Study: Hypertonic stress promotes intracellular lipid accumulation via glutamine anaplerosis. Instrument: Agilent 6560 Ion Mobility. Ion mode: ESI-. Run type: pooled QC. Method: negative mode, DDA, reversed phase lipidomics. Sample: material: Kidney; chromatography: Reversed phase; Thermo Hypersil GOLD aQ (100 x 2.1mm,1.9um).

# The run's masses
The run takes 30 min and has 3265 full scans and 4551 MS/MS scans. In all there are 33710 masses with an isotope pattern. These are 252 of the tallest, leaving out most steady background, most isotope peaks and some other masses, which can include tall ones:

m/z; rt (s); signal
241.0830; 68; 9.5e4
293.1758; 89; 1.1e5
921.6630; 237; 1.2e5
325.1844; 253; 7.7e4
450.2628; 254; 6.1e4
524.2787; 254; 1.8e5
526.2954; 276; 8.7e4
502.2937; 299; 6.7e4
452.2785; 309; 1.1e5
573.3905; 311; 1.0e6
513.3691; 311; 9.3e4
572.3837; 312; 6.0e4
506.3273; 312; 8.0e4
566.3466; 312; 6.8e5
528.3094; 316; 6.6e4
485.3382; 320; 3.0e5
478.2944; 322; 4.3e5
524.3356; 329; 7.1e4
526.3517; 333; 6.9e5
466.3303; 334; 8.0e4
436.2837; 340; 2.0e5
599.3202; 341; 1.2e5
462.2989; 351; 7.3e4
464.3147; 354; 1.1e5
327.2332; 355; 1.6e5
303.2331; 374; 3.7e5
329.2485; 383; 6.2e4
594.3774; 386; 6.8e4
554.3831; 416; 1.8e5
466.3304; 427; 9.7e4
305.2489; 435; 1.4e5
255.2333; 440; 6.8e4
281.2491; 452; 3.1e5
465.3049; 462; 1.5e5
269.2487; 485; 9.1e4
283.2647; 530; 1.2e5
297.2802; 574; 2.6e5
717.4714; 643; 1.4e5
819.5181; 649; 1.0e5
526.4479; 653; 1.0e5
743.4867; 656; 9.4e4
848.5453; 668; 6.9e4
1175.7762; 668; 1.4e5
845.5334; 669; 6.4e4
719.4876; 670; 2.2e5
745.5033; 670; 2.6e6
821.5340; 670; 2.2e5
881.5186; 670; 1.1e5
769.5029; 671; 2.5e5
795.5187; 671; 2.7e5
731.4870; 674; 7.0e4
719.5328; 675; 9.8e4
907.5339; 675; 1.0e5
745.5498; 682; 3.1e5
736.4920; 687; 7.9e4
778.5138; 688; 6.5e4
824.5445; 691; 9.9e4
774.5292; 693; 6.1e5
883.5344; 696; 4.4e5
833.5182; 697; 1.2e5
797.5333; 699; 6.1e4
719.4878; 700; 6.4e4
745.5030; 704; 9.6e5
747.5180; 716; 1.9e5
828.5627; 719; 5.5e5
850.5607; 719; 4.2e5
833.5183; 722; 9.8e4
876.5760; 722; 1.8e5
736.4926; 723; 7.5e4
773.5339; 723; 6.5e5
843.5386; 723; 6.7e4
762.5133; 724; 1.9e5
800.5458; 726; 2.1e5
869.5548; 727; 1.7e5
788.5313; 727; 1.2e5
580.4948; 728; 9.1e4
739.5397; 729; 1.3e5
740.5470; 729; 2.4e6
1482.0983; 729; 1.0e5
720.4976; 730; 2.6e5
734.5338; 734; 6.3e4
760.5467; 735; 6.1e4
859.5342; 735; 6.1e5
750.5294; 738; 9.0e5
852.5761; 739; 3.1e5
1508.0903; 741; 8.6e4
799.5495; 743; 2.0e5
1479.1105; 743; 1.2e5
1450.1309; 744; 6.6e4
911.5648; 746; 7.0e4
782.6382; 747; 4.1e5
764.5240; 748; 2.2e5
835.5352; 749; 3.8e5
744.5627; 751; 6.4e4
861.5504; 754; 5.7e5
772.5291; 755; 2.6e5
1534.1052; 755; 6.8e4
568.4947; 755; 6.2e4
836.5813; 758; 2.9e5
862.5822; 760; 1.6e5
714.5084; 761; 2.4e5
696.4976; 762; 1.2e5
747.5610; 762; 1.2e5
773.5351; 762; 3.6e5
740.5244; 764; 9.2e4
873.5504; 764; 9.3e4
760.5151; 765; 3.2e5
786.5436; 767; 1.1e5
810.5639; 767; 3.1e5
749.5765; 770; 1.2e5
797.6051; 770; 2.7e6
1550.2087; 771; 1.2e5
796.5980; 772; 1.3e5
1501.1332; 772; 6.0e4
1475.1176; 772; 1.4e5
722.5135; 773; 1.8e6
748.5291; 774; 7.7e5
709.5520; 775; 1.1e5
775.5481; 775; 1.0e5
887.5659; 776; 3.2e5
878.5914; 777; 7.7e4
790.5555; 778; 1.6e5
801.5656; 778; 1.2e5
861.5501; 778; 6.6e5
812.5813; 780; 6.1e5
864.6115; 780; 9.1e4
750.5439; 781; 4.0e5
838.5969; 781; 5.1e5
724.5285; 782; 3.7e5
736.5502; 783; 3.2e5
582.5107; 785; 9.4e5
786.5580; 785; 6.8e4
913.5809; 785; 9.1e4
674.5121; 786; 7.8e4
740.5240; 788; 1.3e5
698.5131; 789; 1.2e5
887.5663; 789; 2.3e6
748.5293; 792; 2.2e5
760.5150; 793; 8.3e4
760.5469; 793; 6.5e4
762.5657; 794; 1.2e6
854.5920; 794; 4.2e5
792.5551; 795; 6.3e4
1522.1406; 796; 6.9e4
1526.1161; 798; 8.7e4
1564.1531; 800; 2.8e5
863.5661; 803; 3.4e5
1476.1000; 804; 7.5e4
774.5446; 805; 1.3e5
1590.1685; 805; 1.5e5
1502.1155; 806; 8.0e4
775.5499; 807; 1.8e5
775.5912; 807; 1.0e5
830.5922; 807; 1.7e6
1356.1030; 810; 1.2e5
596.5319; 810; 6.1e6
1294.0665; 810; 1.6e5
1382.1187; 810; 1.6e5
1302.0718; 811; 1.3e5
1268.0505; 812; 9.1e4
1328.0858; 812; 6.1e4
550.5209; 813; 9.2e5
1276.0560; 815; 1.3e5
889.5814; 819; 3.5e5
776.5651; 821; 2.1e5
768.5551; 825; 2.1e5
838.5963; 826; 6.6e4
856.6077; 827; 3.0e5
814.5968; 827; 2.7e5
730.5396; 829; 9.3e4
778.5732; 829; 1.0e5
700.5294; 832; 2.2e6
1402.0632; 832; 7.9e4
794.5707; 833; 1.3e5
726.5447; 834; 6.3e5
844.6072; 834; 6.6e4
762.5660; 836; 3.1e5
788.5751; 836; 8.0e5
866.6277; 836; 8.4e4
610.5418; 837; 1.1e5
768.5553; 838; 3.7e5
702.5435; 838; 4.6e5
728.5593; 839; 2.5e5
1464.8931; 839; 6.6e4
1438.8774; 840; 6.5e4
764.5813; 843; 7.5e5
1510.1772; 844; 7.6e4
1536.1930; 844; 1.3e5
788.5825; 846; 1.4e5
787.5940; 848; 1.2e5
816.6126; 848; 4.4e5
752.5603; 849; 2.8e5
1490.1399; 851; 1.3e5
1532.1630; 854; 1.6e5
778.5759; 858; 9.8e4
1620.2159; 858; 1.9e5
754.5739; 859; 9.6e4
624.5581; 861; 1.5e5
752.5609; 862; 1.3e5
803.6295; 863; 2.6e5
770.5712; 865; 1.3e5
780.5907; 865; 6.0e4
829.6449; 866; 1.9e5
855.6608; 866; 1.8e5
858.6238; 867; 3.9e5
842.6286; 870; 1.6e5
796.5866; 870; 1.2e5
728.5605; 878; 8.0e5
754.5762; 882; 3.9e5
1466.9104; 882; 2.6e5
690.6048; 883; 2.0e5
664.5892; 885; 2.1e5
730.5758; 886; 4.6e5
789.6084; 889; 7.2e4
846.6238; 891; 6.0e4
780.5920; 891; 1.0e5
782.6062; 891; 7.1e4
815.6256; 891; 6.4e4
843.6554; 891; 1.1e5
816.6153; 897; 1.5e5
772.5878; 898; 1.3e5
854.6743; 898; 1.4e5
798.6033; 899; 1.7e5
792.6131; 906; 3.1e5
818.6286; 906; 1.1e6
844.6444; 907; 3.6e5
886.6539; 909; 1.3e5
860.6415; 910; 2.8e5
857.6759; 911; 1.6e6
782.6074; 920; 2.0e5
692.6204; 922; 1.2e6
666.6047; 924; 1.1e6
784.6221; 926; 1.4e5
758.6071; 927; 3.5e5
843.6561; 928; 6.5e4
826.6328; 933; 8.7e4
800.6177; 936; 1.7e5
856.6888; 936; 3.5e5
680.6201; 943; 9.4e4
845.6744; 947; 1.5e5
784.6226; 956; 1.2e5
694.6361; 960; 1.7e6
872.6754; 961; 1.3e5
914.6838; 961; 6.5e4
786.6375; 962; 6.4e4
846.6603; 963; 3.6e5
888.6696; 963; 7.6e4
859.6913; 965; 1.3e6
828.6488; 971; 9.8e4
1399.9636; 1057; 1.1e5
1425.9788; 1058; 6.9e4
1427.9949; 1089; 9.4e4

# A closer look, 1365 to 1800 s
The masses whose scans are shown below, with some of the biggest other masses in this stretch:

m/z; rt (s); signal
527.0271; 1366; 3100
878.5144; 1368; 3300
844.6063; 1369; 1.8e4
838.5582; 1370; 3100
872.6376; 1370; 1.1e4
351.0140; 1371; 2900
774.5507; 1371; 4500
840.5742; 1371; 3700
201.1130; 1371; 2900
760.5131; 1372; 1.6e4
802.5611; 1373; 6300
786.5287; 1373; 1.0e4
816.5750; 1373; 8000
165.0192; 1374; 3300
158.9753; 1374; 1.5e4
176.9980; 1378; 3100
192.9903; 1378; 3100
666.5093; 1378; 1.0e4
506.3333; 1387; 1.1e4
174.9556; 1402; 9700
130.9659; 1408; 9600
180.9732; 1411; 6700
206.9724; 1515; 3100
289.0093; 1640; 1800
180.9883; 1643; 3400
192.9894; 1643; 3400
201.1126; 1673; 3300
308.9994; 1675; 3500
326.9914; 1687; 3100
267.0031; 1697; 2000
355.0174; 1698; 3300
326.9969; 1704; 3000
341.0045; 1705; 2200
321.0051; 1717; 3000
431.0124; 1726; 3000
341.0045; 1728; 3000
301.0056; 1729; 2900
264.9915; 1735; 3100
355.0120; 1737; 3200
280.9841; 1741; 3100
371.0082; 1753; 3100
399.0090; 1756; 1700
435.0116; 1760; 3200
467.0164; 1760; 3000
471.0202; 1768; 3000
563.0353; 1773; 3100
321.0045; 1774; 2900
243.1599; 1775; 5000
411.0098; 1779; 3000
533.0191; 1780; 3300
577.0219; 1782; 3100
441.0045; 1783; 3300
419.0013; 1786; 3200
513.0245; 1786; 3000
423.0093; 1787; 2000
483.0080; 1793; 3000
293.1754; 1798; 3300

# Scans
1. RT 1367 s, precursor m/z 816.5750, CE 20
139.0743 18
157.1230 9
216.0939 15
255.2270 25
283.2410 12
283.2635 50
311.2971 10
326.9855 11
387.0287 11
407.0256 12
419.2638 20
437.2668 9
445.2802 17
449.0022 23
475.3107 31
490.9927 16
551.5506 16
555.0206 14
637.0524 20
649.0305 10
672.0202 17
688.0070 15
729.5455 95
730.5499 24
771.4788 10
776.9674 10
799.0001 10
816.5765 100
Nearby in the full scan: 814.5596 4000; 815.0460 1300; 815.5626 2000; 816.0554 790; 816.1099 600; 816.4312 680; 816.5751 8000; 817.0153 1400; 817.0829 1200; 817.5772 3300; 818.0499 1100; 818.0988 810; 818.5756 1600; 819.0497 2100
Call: Composition C44H83NO10P-; not identified further.

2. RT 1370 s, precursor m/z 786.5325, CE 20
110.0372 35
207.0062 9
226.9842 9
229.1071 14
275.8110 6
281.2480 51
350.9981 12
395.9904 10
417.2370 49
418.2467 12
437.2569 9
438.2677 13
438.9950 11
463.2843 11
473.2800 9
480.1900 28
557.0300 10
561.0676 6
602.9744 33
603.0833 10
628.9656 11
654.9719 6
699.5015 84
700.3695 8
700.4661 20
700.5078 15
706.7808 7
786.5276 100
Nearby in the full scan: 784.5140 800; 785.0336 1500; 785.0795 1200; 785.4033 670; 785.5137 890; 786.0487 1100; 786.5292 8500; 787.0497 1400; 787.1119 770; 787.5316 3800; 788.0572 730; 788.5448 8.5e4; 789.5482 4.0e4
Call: No confident formula. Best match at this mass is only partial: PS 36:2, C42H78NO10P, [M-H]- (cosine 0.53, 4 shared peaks).

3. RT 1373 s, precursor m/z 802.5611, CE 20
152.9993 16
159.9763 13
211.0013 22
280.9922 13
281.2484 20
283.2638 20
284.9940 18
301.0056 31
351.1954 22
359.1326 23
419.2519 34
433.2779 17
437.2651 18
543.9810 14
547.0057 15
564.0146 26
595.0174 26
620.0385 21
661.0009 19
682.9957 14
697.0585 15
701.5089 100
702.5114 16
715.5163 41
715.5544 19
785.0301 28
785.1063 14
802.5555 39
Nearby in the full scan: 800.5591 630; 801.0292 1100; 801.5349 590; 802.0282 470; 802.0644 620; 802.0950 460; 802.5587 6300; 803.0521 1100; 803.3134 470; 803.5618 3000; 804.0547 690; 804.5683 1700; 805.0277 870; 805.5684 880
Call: Ion C43H81NO10P-, likely [M-H]- of C43H82NO10P; structure open.

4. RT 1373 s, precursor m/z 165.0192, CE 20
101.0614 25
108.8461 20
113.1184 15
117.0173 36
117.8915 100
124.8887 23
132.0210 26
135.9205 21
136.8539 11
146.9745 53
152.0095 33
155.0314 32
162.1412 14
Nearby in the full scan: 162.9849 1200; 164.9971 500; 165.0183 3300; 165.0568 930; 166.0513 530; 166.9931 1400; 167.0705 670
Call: Ion formula probably C8H5O4-. Some main peaks are unassigned, so the spectrum may be mixed.

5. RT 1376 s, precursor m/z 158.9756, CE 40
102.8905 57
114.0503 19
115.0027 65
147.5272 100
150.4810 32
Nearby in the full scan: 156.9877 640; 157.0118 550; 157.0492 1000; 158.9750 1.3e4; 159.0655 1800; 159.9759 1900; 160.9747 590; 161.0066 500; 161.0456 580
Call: Ion formula probably C5H3O4S-. Some main peaks are unassigned, so the spectrum may be mixed.

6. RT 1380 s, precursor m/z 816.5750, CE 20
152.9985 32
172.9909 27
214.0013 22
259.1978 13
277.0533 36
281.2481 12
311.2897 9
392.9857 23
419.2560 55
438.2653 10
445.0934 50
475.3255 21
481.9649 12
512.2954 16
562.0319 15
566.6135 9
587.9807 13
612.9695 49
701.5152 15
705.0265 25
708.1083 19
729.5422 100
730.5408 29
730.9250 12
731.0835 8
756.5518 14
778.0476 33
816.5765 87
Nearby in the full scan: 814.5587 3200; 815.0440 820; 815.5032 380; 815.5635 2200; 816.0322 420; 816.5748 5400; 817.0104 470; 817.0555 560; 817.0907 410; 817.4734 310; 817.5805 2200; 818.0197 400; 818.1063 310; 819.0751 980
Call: Composition C44H83NO10P-; not identified further.

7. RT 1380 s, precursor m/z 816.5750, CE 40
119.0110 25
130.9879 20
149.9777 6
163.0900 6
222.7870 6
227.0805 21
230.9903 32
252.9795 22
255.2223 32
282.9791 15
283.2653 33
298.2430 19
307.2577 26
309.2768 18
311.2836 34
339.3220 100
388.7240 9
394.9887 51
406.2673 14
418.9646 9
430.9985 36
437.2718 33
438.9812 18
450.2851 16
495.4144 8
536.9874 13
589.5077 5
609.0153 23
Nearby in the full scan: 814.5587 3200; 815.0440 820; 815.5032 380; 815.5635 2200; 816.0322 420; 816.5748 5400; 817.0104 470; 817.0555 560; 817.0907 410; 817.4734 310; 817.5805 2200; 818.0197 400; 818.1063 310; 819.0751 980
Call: Composition C44H83NO10P-; not identified further. A better scan would help confirm this.

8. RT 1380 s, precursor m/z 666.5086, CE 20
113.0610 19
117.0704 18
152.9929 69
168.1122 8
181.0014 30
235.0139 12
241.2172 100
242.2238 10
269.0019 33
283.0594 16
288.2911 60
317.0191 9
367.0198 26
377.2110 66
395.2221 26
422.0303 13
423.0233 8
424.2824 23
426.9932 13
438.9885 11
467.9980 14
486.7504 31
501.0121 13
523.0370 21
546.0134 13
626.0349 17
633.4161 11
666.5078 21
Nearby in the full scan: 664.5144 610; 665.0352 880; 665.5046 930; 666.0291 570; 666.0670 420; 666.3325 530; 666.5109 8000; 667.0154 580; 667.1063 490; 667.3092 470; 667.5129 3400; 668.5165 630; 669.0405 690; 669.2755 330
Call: No confident formula. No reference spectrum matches.

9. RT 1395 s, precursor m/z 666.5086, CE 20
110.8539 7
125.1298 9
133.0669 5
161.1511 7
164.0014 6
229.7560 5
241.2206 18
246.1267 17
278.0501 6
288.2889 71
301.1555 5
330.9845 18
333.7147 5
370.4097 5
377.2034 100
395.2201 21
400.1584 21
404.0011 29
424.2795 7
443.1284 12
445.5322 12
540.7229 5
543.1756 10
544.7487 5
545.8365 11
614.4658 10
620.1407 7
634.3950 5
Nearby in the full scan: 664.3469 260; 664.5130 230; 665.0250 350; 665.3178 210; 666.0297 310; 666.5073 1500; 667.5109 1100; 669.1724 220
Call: Tentative formulas, best first: C35H73NO8P-, score 0.33. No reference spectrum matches.

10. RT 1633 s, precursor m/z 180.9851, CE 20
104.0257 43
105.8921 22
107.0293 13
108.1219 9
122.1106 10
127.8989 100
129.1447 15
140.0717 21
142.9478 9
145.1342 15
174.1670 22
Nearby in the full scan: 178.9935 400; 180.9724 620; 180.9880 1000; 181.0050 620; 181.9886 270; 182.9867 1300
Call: No confident formula. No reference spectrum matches. The spectrum may be mixed.

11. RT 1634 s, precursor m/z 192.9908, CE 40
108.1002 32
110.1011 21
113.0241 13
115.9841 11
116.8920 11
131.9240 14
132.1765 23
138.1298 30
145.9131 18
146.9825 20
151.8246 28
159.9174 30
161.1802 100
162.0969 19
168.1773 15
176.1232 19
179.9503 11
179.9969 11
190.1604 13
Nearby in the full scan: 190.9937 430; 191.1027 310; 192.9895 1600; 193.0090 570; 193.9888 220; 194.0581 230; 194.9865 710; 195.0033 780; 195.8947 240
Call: Precursor loses HPO3 to 113.0241. No confident formula. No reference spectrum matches.

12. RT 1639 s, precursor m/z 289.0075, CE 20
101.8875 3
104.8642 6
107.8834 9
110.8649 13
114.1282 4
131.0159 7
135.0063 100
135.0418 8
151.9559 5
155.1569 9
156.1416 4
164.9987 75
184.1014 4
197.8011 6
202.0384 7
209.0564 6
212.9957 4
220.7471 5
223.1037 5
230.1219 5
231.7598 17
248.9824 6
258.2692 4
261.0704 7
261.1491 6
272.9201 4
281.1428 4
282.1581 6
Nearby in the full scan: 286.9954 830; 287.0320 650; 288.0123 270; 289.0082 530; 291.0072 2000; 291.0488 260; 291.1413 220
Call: Ion formula probably C15H7ClFO3-. Some main peaks are unassigned, so the spectrum may be mixed.

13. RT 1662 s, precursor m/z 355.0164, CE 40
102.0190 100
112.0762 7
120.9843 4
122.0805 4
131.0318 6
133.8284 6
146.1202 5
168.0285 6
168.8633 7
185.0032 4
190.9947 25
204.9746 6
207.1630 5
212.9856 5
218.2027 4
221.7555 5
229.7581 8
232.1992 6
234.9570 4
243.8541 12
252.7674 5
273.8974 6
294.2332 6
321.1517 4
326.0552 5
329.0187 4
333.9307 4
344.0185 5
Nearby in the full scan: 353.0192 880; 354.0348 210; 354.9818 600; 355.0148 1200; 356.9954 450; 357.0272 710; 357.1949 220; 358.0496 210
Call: No confident formula. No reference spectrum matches.

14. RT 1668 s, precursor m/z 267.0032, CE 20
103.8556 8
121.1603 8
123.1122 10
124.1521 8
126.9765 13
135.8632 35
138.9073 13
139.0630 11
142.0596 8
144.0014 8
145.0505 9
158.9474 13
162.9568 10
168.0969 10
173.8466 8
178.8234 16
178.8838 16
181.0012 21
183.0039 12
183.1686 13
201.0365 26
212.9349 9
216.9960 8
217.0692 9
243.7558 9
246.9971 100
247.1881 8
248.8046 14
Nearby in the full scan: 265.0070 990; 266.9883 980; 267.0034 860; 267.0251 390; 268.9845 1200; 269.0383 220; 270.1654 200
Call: Precursor loses HF to 246.9971. No confident formula. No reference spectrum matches. The spectrum may be mixed.

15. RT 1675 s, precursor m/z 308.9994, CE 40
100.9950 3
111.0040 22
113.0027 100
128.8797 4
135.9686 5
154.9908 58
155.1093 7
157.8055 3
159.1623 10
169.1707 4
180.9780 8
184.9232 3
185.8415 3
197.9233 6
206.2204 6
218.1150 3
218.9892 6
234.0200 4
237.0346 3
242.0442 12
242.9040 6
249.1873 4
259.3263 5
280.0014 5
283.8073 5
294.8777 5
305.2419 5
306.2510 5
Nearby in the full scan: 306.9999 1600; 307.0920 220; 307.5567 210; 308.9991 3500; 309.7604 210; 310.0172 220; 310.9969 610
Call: Ion formula probably C14H10ClO4S-. Some main peaks are unassigned, so the spectrum may be mixed.

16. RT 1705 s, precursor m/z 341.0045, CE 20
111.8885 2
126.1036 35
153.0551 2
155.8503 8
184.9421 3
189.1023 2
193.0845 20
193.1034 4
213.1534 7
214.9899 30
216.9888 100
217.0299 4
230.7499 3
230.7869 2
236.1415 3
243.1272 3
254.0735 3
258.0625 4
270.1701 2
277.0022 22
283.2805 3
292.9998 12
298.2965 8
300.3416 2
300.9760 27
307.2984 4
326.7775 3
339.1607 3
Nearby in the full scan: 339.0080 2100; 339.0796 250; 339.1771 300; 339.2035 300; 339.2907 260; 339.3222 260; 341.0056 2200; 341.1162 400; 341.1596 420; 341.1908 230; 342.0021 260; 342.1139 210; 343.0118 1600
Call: Precursor loses CH4S to 292.9998. No confident formula. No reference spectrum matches.

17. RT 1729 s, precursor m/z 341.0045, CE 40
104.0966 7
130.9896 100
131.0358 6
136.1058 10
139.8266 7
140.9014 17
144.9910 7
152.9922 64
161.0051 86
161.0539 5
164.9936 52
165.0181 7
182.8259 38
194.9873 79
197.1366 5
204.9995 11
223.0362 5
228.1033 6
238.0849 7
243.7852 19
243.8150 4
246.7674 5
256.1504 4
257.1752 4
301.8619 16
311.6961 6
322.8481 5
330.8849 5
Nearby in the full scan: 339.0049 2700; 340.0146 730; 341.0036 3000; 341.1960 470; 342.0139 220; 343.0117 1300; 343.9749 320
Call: Tentative formulas, best first: C15H8ClF2O5-, score 0.11. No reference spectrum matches.

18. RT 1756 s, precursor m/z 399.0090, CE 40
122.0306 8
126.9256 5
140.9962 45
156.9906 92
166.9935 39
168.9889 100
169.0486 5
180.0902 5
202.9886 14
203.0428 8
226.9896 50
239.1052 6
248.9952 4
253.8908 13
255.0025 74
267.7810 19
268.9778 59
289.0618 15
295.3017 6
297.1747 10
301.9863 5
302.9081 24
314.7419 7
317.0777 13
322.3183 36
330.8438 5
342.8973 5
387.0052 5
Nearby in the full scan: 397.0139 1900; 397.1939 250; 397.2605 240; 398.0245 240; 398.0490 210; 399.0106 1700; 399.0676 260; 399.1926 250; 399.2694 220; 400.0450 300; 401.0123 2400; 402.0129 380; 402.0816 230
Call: Tentative formulas, best first: C11H16N2O8PS2-, score 0.71. If right, neutral C11H17N2O8PS2, [M-H]-. If C11H16N2O8PS2-: peaks explained: 248.9952 C3H10N2O7PS-, 226.9896 C4H8N2O5PS-, 203.0428 C3H12N2O6P-, 202.9886 C2H8N2O5PS-. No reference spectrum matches.

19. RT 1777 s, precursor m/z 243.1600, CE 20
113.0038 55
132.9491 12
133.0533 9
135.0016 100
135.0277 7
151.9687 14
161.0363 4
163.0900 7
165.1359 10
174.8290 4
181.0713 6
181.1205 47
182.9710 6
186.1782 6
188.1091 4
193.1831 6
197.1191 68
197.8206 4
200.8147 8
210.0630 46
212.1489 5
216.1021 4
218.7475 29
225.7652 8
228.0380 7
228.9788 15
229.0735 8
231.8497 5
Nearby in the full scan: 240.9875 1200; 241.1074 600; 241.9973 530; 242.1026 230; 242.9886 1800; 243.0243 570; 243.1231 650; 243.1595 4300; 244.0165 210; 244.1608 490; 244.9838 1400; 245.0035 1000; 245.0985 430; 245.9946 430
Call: Ion formula probably C13H23O4-. Some main peaks are unassigned, so the spectrum may be mixed.

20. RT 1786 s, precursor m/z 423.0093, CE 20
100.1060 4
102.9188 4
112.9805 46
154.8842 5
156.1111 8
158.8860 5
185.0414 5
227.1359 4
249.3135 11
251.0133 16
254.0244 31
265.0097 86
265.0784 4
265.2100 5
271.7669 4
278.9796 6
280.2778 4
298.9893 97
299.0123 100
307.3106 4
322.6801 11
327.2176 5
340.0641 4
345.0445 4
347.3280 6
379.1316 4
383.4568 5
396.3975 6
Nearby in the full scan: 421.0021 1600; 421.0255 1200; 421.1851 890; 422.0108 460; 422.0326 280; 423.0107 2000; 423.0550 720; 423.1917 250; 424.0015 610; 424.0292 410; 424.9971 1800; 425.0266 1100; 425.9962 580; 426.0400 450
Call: Tentative formulas, best first: C17H13Cl2N4O3S-, score 0.10. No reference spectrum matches.

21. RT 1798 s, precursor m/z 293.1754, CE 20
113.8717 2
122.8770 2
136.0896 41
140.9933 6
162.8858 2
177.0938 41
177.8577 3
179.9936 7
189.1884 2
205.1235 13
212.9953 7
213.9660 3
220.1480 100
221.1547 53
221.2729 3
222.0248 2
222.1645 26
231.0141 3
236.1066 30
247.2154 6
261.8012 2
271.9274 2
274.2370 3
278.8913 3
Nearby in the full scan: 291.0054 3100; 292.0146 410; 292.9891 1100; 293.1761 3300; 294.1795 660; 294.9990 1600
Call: Ion C17H25O4-, likely [M-H]- of C17H26O4; structure open.

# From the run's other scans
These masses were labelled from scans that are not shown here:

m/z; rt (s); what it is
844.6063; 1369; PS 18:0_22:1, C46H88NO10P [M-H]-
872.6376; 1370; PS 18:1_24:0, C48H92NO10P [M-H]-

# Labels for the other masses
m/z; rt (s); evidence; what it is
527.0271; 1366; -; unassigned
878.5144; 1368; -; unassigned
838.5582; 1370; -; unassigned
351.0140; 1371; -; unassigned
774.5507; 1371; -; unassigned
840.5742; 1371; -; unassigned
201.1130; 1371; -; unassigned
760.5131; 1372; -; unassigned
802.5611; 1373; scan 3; probably C43H82NO10P [M-H]-
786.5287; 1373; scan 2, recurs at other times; unassigned (perhaps background, or a peak's tail)
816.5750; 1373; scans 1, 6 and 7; probably C44H83NO10P-
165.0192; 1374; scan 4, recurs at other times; tentatively C8H5O4- (the spectrum may be mixed) (perhaps background, or a peak's tail)
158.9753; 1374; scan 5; tentatively C5H3O4S- (the spectrum may be mixed)
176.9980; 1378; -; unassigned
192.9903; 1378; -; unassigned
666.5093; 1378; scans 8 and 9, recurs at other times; unassigned (perhaps background, or a peak's tail)
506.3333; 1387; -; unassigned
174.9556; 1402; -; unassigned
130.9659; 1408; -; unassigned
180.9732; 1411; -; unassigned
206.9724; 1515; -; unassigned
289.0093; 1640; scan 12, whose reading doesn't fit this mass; unassigned
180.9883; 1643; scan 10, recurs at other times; unassigned (perhaps background, or a peak's tail)
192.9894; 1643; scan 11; unassigned
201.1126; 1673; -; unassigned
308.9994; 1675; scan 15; tentatively C14H10ClO4S- (the spectrum may be mixed)
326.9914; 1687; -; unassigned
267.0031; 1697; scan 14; unassigned
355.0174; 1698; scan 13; unassigned
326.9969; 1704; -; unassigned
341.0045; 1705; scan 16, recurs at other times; unassigned (perhaps background, or a peak's tail)
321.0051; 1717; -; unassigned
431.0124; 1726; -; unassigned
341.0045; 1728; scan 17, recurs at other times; unassigned (perhaps background, or a peak's tail)
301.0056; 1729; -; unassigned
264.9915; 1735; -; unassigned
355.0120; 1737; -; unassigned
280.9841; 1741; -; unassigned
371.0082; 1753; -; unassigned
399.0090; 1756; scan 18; unassigned
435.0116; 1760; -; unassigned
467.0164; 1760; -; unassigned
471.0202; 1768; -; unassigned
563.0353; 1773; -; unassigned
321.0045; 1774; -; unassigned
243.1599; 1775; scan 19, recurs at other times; tentatively C13H23O4- (the spectrum may be mixed) (perhaps background, or a peak's tail)
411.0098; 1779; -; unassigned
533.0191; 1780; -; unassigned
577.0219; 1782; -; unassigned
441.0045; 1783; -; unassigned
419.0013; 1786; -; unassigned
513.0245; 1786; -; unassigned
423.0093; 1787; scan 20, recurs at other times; unassigned (perhaps background, or a peak's tail)
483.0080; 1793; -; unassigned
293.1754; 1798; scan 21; probably C17H26O4 [M-H]-